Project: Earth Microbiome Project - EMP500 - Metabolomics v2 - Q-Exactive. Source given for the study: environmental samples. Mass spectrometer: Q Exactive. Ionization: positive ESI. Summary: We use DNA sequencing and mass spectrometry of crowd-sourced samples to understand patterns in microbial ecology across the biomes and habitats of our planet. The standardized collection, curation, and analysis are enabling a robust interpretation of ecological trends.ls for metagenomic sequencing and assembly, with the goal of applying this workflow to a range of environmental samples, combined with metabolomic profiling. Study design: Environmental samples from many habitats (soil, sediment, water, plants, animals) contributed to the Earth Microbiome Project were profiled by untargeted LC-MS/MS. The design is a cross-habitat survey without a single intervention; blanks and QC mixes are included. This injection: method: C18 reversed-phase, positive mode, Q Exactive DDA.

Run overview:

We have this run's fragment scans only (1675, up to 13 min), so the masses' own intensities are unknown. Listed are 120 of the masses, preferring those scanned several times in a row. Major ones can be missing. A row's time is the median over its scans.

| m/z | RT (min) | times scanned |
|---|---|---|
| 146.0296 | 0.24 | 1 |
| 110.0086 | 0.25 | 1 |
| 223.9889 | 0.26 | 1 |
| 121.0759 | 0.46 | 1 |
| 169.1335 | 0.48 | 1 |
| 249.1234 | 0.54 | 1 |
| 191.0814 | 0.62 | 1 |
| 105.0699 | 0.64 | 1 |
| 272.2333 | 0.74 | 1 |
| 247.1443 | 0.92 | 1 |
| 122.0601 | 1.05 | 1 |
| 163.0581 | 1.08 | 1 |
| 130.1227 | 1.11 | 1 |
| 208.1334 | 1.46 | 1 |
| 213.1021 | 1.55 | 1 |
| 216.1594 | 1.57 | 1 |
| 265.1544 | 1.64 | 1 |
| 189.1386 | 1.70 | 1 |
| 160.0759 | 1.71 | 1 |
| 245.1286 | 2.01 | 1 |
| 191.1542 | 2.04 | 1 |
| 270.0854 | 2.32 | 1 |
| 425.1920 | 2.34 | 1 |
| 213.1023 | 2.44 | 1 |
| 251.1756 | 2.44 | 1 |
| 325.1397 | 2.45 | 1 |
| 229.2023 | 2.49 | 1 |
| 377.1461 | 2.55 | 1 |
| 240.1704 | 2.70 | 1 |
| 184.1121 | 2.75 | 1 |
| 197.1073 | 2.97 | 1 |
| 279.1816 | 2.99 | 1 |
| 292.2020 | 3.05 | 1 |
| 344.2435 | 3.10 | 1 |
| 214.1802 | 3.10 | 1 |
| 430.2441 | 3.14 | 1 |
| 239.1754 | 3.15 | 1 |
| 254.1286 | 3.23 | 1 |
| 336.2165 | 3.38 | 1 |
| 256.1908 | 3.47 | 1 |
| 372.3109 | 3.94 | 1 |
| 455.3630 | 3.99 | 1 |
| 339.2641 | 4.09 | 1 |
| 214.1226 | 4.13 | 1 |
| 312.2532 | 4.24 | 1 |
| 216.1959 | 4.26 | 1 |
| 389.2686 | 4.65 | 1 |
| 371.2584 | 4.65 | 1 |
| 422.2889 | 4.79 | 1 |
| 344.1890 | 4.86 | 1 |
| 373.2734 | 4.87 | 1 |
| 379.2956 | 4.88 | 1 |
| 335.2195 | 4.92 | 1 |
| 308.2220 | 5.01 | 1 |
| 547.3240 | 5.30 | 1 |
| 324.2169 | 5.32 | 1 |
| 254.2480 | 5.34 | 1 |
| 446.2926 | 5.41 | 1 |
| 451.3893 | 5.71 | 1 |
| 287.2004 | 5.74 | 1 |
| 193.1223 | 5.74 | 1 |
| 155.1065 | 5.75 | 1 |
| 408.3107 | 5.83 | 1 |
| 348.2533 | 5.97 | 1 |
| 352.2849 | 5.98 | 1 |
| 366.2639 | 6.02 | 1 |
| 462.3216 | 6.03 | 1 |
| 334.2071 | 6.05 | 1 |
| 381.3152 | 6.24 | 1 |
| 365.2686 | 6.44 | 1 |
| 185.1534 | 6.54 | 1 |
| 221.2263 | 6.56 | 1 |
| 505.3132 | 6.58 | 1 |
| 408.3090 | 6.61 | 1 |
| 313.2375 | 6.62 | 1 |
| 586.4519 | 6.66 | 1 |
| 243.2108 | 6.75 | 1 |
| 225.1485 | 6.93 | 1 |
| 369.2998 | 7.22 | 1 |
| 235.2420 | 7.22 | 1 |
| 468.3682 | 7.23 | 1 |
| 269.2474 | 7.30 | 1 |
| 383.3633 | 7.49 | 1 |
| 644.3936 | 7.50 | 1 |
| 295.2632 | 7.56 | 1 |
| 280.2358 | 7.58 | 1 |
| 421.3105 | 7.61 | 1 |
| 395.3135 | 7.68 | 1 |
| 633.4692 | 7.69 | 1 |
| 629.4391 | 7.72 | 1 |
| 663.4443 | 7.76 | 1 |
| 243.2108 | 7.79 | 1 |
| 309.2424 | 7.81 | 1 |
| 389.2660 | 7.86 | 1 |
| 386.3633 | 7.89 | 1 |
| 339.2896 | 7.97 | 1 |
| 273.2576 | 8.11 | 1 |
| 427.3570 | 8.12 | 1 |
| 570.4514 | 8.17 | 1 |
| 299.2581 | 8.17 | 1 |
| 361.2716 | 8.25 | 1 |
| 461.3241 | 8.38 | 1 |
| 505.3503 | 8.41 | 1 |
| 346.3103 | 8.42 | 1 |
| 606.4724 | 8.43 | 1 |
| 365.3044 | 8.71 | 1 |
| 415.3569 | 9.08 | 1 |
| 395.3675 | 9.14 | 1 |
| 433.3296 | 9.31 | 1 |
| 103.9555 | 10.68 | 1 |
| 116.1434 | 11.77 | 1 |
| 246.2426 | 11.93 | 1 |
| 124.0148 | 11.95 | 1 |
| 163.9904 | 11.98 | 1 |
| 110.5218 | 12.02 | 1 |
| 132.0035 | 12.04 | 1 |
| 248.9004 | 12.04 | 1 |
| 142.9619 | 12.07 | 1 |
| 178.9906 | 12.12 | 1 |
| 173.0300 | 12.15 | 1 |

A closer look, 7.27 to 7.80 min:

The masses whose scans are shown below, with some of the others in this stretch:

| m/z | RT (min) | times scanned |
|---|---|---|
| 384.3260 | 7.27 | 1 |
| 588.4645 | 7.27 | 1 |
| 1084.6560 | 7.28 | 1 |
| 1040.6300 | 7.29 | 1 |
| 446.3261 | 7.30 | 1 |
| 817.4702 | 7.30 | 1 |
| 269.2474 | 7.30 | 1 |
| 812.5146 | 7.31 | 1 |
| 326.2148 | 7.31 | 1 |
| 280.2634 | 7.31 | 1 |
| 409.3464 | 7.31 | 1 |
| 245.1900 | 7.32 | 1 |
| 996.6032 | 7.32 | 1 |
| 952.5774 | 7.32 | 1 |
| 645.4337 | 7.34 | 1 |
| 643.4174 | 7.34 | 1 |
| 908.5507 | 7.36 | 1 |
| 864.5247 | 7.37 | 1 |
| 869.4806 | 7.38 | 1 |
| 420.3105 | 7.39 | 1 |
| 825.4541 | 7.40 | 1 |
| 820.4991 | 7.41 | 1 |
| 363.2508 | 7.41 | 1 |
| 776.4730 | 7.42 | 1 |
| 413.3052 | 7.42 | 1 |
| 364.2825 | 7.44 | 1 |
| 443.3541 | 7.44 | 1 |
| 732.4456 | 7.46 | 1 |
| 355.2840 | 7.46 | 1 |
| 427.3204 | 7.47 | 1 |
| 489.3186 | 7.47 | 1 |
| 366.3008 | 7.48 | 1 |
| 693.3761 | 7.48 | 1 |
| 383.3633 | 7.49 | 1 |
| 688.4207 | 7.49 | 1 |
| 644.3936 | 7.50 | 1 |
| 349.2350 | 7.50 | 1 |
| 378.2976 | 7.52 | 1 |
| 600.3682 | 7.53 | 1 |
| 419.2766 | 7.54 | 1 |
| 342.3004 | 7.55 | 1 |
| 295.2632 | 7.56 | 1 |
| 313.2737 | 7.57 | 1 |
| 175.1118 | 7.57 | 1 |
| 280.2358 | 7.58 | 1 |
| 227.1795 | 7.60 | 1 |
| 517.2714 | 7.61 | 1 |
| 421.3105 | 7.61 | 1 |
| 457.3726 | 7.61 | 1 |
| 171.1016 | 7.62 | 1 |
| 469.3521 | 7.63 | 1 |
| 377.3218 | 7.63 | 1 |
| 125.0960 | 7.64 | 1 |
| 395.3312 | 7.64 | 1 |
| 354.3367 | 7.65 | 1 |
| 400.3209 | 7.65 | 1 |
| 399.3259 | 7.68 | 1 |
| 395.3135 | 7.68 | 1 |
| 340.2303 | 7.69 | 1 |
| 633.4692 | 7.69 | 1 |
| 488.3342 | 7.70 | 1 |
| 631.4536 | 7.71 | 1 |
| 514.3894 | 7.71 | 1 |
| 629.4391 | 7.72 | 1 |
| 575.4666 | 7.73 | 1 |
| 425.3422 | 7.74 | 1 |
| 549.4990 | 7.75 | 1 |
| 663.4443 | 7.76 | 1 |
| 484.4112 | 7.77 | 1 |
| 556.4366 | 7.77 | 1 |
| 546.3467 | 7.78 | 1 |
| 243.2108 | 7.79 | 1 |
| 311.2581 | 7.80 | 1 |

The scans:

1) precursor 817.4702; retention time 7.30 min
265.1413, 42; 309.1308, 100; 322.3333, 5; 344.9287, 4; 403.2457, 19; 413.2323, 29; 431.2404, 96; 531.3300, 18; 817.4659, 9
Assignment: Fragments: 431.2404 C23H36NaO6+, 413.2323 C25H33O5+, 309.1308 C14H22NaO6+, 265.1413 C13H22NaO4+. Best ion formula, uncertain: C43H70NaO13+. Estimated probability 0.71.

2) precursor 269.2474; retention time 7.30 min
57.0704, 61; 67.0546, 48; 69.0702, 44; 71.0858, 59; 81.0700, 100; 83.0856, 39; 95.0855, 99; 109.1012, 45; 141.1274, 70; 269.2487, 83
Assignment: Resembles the [M+H]+ spectrum of FA 16:1 (m/z 255.2319); the precursor differs by +CH2. Likely C17H32O2, observed as [M+H]+. Likely change: one more CH2 (methylated form or homolog). Treat the relationship as a lead only.

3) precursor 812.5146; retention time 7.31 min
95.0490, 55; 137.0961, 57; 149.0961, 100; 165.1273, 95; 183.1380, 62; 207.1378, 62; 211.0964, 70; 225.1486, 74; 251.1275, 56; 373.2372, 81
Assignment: Best ion formula, uncertain: C43H74NO13+. Another ion of the same compound would help confirm this. Estimated probability 0.69.

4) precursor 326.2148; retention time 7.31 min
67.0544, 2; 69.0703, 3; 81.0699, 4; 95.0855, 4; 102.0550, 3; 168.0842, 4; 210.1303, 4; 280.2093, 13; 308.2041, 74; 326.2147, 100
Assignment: Assigned ions: 308.2041 C18H30NOS+, 280.2093 C17H30NS+, 210.1303 C12H20NS+, 168.0842 C9H14NS+, 95.0855 C7H11+, 81.0699 C6H9+. Likely formula C18H31NO2S ([M+H]+, ion C18H32NO2S+). Estimated probability 0.96.

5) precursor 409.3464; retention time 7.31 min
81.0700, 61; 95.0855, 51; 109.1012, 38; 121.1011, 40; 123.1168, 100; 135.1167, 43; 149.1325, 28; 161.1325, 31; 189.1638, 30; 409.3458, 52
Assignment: Fragment formulas: 161.1325 C12H17+, 135.1167 C10H15+, 123.1168 C9H15+, 109.1012 C8H13+, 95.0855 C7H11+, 81.0700 C6H9+. Level 3: related to the [M+H-2H2O]+ ion of Protopanaxadiol, CC(C)=CCCC(C)(O)C1CCC2(C)C1C(O)CC1C3(C)CCC(O)C(C)(C)C3CCC12C, with -CH4 (-16.0313 Da). That gives C29H45O+. The scaffold is a hypothesis.

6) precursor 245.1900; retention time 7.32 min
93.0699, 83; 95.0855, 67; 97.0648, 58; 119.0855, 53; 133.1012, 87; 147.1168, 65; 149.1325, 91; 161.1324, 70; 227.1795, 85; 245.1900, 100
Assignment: Assigned ions: 227.1795 C17H23+, 149.1325 C11H17+, 133.1012 C10H13+, 93.0699 C7H9+. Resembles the [M+H-H2O]+ spectrum of FA 18:3 (m/z 261.2213); the precursor differs by -CH4. That gives C17H25O+. Treat the relationship as a lead only.

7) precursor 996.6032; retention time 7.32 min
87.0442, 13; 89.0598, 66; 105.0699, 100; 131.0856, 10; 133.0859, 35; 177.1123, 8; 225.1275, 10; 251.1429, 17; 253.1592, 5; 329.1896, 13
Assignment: Low-mass fragments fit 133.0859 C6H13O3+, 131.0856 C10H11+, 105.0699 C8H9+, 89.0598 C4H9O2+, 87.0442 C4H7O2+. Often a marker: 133.0859 (polyethylene glycol unit), 89.0598 (polyethylene glycol unit); isomers are possible.

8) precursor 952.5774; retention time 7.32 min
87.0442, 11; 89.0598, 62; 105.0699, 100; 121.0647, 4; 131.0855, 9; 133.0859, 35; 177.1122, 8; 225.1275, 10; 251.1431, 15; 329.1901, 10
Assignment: Low-mass fragments fit 133.0859 C6H13O3+, 131.0855 C10H11+, 105.0699 C8H9+, 89.0598 C4H9O2+, 87.0442 C4H7O2+. Often a marker: 133.0859 (polyethylene glycol unit), 89.0598 (polyethylene glycol unit); isomers are possible.

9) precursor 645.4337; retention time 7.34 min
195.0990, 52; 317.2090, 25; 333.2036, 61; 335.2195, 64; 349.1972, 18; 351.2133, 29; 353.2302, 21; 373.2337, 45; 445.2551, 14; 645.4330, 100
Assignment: Fragments: 335.2195 C18H32NaO4+, 333.2036 C18H30NaO4+, 195.0990 C9H16NaO3+. Likely formula C36H62O8 ([M+Na]+, ion C36H62NaO8+). Estimated probability 0.91.
Chance of each structure for C36H62O8 [M+Na]+: CCCCCC1OC1CC1OC1CCCCCCCC(=O)OOC(=O)CCCCCCCC1OC1CC1OC1CCCCC (in silico), p=0.07; CCCCCC(=CCC=CCCCCCCCC(=O)OC(CCCCCCC=CCC=C(CCCCC)OO)C(=O)O)OO, p=0.05; CCCCCC(C=CC=CCCCCCCCC(=O)OOC(=O)CCCCCCCC=CC=CC(CCCCC)OO)OO (in silico), p=0.03; none of these, p=0.85

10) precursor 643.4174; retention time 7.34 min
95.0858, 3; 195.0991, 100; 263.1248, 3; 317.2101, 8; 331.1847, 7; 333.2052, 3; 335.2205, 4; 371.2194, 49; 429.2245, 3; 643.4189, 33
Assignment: Fragments: 371.2194 C21H32NaO4+, 195.0991 C9H16NaO3+. Likely formula C36H60O8 ([M+Na]+, ion C36H60NaO8+). Estimated probability 0.86.

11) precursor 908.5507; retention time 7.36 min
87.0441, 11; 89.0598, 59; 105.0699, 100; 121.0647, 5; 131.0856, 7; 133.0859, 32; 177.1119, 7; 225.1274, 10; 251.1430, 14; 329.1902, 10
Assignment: Low-mass fragments fit 133.0859 C6H13O3+, 131.0856 C10H11+, 105.0699 C8H9+, 89.0598 C4H9O2+, 87.0441 C4H7O2+. Often a marker: 133.0859 (polyethylene glycol unit), 89.0598 (polyethylene glycol unit); isomers are possible.

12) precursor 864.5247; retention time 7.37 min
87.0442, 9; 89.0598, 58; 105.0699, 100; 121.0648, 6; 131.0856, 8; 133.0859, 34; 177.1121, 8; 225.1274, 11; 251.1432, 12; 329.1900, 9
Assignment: Low-mass fragments fit 133.0859 C6H13O3+, 131.0856 C10H11+, 105.0699 C8H9+, 89.0598 C4H9O2+, 87.0442 C4H7O2+. Often a marker: 133.0859 (polyethylene glycol unit), 89.0598 (polyethylene glycol unit); isomers are possible.

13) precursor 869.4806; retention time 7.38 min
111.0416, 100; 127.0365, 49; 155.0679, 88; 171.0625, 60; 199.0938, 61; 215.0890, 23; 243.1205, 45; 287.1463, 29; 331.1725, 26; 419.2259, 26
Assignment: Best ion formula, uncertain: C40H78NaO14P2+. What was isolated is the M+2 isotope of that ion. Estimated probability 0.56.

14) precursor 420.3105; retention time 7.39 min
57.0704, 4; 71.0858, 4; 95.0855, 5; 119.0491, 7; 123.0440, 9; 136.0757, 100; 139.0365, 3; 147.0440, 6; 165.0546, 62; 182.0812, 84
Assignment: Marker ions: 136.0757 tyrosine immonium. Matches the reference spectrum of Tyr-C16:0. Formula C25H41NO4, ion [M+H]+, structure C(C)CCCCCCCCCCCCCC(=O)NC(Cc1ccc(O)cc1)C(=O)O. Chain isomers are possible.

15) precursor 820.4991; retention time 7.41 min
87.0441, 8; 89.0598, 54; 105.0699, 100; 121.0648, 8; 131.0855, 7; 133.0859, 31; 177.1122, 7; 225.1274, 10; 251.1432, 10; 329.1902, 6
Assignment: Low-mass fragments fit 133.0859 C6H13O3+, 121.0648 C8H9O+, 105.0699 C8H9+, 89.0598 C4H9O2+, 87.0441 C4H7O2+. Often a marker: 133.0859 (polyethylene glycol unit), 89.0598 (polyethylene glycol unit); isomers are possible.

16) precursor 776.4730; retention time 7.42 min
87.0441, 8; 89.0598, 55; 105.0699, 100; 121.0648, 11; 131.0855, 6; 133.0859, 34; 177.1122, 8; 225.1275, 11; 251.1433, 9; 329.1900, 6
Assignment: Low-mass fragments fit 133.0859 C6H13O3+, 121.0648 C8H9O+, 105.0699 C8H9+, 89.0598 C4H9O2+, 87.0441 C4H7O2+. Often a marker: 133.0859 (polyethylene glycol unit), 89.0598 (polyethylene glycol unit); isomers are possible.

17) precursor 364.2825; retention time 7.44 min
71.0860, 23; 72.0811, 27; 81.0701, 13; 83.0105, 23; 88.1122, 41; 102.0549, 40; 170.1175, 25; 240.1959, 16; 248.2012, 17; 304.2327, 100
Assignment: Likely formula C20H39NO3 ([M+Na]+, ion C20H39NNaO3+). Another ion of the same compound would help confirm this. Estimated probability 0.75.

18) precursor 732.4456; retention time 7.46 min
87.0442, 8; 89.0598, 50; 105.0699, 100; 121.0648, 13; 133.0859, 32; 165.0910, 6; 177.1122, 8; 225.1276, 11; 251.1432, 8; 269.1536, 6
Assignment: Low-mass fragments fit 133.0859 C6H13O3+, 121.0648 C8H9O+, 105.0699 C8H9+, 89.0598 C4H9O2+, 87.0442 C4H7O2+. Often a marker: 133.0859 (polyethylene glycol unit), 89.0598 (polyethylene glycol unit); isomers are possible.

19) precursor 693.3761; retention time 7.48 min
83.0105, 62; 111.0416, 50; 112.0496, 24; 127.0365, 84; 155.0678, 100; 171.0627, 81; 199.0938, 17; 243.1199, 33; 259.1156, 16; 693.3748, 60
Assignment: Tentative formulas, best first: C42H54NaO7+ 0.13.

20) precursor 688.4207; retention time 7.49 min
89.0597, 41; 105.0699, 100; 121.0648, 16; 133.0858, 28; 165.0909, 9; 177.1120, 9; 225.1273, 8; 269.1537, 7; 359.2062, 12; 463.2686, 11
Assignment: Best ion formula, uncertain: C42H58NO7+. Another ion of the same compound would help confirm this. Estimated probability 0.60.

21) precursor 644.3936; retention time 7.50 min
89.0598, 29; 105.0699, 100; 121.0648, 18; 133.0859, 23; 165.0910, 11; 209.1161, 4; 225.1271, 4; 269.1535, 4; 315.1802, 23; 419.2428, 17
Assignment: Low-mass fragments fit 165.0910 C10H13O2+, 133.0859 C6H13O3+, 121.0648 C8H9O+, 105.0699 C8H9+, 89.0598 C4H9O2+. Often a marker: 133.0859 (polyethylene glycol unit), 89.0598 (polyethylene glycol unit); isomers are possible.

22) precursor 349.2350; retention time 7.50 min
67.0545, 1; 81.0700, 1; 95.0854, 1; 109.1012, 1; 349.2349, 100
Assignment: Best ion formula, uncertain: C19H34NaO4+. Estimated probability 0.81.

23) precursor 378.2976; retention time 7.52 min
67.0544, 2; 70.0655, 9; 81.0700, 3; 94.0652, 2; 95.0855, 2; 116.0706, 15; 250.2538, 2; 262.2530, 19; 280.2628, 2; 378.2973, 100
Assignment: Low-mass fragments fit 116.0706 C5H10NO2+, 95.0855 C7H11+, 94.0652 C6H8N+, 81.0700 C6H9+, 70.0655 C4H8N+. Often a marker: 70.0655 (proline immonium); isomers are possible. Tentative formulas, best first: C21H41NNaO3+ 0.10. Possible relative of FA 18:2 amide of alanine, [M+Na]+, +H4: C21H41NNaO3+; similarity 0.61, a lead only.

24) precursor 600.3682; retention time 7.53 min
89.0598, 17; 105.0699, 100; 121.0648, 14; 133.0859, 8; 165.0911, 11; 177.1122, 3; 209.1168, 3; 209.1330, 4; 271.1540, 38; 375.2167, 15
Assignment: Tentative formulas, best first: C38H50NO5+ 0.76. Under C38H50NO5+: assigned product ions: 271.1540 C14H23O5+, 105.0699 C8H9+.

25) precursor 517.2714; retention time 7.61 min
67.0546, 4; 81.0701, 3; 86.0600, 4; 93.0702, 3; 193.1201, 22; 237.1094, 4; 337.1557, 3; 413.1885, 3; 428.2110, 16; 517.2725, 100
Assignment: Best ion formula, uncertain: C31H42KO4+. Another ion of the same compound would help confirm this.

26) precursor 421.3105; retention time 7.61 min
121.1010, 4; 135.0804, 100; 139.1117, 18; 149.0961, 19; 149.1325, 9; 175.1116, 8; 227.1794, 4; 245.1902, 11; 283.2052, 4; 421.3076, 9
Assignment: Best ion formula, uncertain: C29H41O2+. Estimated probability 0.81.

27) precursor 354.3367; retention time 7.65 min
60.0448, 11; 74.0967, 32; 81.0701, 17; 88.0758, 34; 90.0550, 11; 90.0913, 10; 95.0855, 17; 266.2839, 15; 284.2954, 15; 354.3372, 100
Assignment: Assigned ions: 95.0855 C7H11+, 88.0758 C4H10NO+, 81.0701 C6H9+, 74.0967 C4H12N+. Composition C22H44NO2+; not identified further. Estimated probability 0.99.

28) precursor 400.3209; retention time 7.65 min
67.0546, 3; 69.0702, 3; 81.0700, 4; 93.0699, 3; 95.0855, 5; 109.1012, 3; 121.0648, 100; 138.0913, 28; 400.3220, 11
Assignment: Fragments: 138.0913 C8H12NO+, 121.0648 C8H9O+, 95.0855 C7H11+. FA 18:2 amide of tyramine, C26H41NO2, [M+H]+ (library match). The isomer *NCc1cccc(OC)c1 with * = one 18:2 acyl chain fits about as well. Belongs to N-acyl amide.

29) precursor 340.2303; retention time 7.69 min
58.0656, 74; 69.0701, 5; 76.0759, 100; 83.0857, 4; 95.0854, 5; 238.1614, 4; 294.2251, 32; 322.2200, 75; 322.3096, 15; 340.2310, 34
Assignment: Fragments: 322.2200 C19H32NOS+, 76.0759 C3H10NO+, 58.0656 C3H8N+. Best ion formula, uncertain: C19H34NO2S+. Estimated probability 0.68.
Chance of each structure for C19H33NO2S [M+H]+: 16-(1,3-thiazol-4-yl)hexadecanoic acid, O=C(O)CCCCCCCCCCCCCCCc1cscn1, p=0.24; none of these, p=0.76

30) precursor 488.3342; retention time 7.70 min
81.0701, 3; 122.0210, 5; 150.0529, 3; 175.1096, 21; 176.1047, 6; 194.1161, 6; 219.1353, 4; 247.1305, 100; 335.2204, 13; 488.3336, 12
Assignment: Best ion formula, uncertain: C27H47NNaO5+. Another ion of the same compound would help confirm this. Estimated probability 0.68.

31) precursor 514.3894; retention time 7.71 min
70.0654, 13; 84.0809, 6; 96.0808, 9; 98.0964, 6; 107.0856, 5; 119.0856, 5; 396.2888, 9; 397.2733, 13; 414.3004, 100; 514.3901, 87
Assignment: Peaks explained: 414.3004 C26H40NO3+, 397.2733 C26H37O3+. Best ion formula, uncertain: C32H52NO4+. Estimated probability 0.80.

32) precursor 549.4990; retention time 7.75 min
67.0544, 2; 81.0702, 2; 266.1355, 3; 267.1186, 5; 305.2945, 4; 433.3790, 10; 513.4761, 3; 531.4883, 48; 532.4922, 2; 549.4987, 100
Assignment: Neutral losses: H2O to 531.4883. [M+H]+ of C34H64N2O3; a weak lead is CCCCCCCCCCCCC(O)C1CCC(C(O)CCCCCCCCCCCCc2ccnn2C)O1 or something close to it. Estimated probability 0.50.
Chance of each structure for C34H64N2O3 [M+H]+: CCCCCCCCCCCCC(O)C1CCC(C(O)CCCCCCCCCCCCc2ccnn2C)O1, p=0.38; CCCCCCCCCCCCC(O)C1CCC(C(O)CCCCCCCCCCCCc2cnn(C)c2)O1, p=0.07; none of these, p=0.55

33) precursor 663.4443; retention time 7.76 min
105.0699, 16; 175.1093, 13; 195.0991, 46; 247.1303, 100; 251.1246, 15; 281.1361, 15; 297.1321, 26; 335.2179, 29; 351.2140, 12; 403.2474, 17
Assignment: Best ion formula, uncertain: C36H64NaO9+. Another ion of the same compound would help confirm this. Estimated probability 0.83.

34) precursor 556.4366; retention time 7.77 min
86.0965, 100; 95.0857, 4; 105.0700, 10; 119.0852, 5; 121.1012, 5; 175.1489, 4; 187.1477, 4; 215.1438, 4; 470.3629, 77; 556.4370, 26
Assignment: Fragment formulas: 470.3629 C30H48NO3+, 105.0700 C8H9+, 86.0965 C5H12N+. Best ion formula, uncertain: C35H58NO4+. Estimated probability 0.80.

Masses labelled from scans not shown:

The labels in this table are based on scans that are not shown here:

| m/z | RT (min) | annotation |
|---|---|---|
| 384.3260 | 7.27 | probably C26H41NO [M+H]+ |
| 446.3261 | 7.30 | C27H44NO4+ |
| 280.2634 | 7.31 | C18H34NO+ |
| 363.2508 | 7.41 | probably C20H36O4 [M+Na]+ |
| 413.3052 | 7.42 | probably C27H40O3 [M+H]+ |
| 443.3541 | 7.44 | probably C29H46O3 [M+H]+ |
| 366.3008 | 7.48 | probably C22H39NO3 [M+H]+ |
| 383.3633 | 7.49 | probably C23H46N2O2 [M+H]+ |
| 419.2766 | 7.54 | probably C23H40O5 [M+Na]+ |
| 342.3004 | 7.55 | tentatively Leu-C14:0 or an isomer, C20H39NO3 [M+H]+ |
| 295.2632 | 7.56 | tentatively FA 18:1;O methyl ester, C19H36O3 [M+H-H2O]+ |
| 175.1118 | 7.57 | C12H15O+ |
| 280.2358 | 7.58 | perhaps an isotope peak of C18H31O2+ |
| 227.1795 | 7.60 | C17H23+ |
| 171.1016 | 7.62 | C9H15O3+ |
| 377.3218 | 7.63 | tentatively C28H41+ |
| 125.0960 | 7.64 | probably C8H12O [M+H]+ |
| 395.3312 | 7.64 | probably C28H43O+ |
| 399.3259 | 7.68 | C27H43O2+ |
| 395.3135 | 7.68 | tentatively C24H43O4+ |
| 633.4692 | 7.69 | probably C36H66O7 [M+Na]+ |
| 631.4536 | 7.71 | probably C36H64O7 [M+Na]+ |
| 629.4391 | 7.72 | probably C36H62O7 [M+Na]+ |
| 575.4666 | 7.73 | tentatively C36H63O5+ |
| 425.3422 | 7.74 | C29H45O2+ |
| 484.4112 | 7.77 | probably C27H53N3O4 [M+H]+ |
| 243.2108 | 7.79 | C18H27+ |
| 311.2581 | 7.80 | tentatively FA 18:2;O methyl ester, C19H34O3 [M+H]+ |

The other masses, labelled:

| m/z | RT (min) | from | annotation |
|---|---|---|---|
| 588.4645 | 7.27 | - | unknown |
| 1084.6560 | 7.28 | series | probably an ethoxylated polymer, one of a series with steps of C2H4O |
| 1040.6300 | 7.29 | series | probably an ethoxylated polymer, one of a series with steps of C2H4O |
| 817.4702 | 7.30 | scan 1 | tentatively C43H70NaO13+ |
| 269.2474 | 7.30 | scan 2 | probably C17H32O2 [M+H]+ |
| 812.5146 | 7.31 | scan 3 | tentatively C43H74NO13+ |
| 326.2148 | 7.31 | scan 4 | probably C18H31NO2S [M+H]+ |
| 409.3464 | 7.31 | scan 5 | C29H45O+ |
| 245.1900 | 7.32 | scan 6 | C17H25O+ |
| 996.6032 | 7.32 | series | probably an ethoxylated polymer, one of a series with steps of C2H4O |
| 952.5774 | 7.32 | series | probably an ethoxylated polymer, one of a series with steps of C2H4O |
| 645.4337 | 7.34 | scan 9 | probably C36H62O8 [M+Na]+ |
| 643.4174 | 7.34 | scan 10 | probably C36H60O8 [M+Na]+ |
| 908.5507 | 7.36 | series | probably an ethoxylated polymer, one of a series with steps of C2H4O |
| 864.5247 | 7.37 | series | probably an ethoxylated polymer, one of a series with steps of C2H4O |
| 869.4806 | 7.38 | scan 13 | perhaps an isotope peak of C40H78NaO14P2+ |
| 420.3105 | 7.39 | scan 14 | putatively Tyr-C16:0 or an isomer, C25H41NO4 [M+H]+ |
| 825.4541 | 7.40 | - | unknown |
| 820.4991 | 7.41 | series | probably an ethoxylated polymer, one of a series with steps of C2H4O |
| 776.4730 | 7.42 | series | probably an ethoxylated polymer, one of a series with steps of C2H4O |
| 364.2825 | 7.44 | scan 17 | probably C20H39NO3 [M+Na]+ |
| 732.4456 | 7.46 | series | probably an ethoxylated polymer, one of a series with steps of C2H4O |
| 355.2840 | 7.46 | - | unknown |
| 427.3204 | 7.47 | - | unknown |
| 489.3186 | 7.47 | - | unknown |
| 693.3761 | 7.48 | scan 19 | unknown |
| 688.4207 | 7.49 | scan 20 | tentatively C42H58NO7+, in a PEG-type series, so probably a contaminant |
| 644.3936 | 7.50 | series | probably an ethoxylated polymer, one of a series with steps of C2H4O |
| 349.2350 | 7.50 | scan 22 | tentatively C19H34NaO4+ |
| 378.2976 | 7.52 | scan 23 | unknown |
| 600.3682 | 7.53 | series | probably an ethoxylated polymer, one of a series with steps of C2H4O |
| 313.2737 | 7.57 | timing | probably [M+H]+ of the molecule that gives 295.2632 (tentatively FA 18:1;O methyl ester) |
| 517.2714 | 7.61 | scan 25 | tentatively C31H42KO4+ |
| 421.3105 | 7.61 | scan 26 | tentatively C29H41O2+ |
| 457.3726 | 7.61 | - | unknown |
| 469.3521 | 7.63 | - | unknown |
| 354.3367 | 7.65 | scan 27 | C22H44NO2+ |
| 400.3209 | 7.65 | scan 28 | putatively FA 18:2 amide of tyramine or an isomer, C26H41NO2 [M+H]+ |
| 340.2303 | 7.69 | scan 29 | tentatively C19H34NO2S+ |
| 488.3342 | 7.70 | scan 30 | tentatively C27H47NNaO5+ |
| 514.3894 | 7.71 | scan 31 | tentatively C32H52NO4+ |
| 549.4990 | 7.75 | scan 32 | tentatively CCCCCCCCCCCCC(O)C1CCC(C(O)CCCCCCCCCCCCc2ccnn2C)O1 or an isomer, C34H64N2O3 [M+H]+ |
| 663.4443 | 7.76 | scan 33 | tentatively C36H64NaO9+ |
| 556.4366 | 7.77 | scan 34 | tentatively C35H58NO4+ |
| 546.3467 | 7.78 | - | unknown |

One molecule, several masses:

- At 7.56 min, 2 masses probably come from one molecule, tentatively FA 18:1;O methyl ester (C19H36O3): 295.2632 [M+H-H2O]+ and 313.2737 [M+H]+.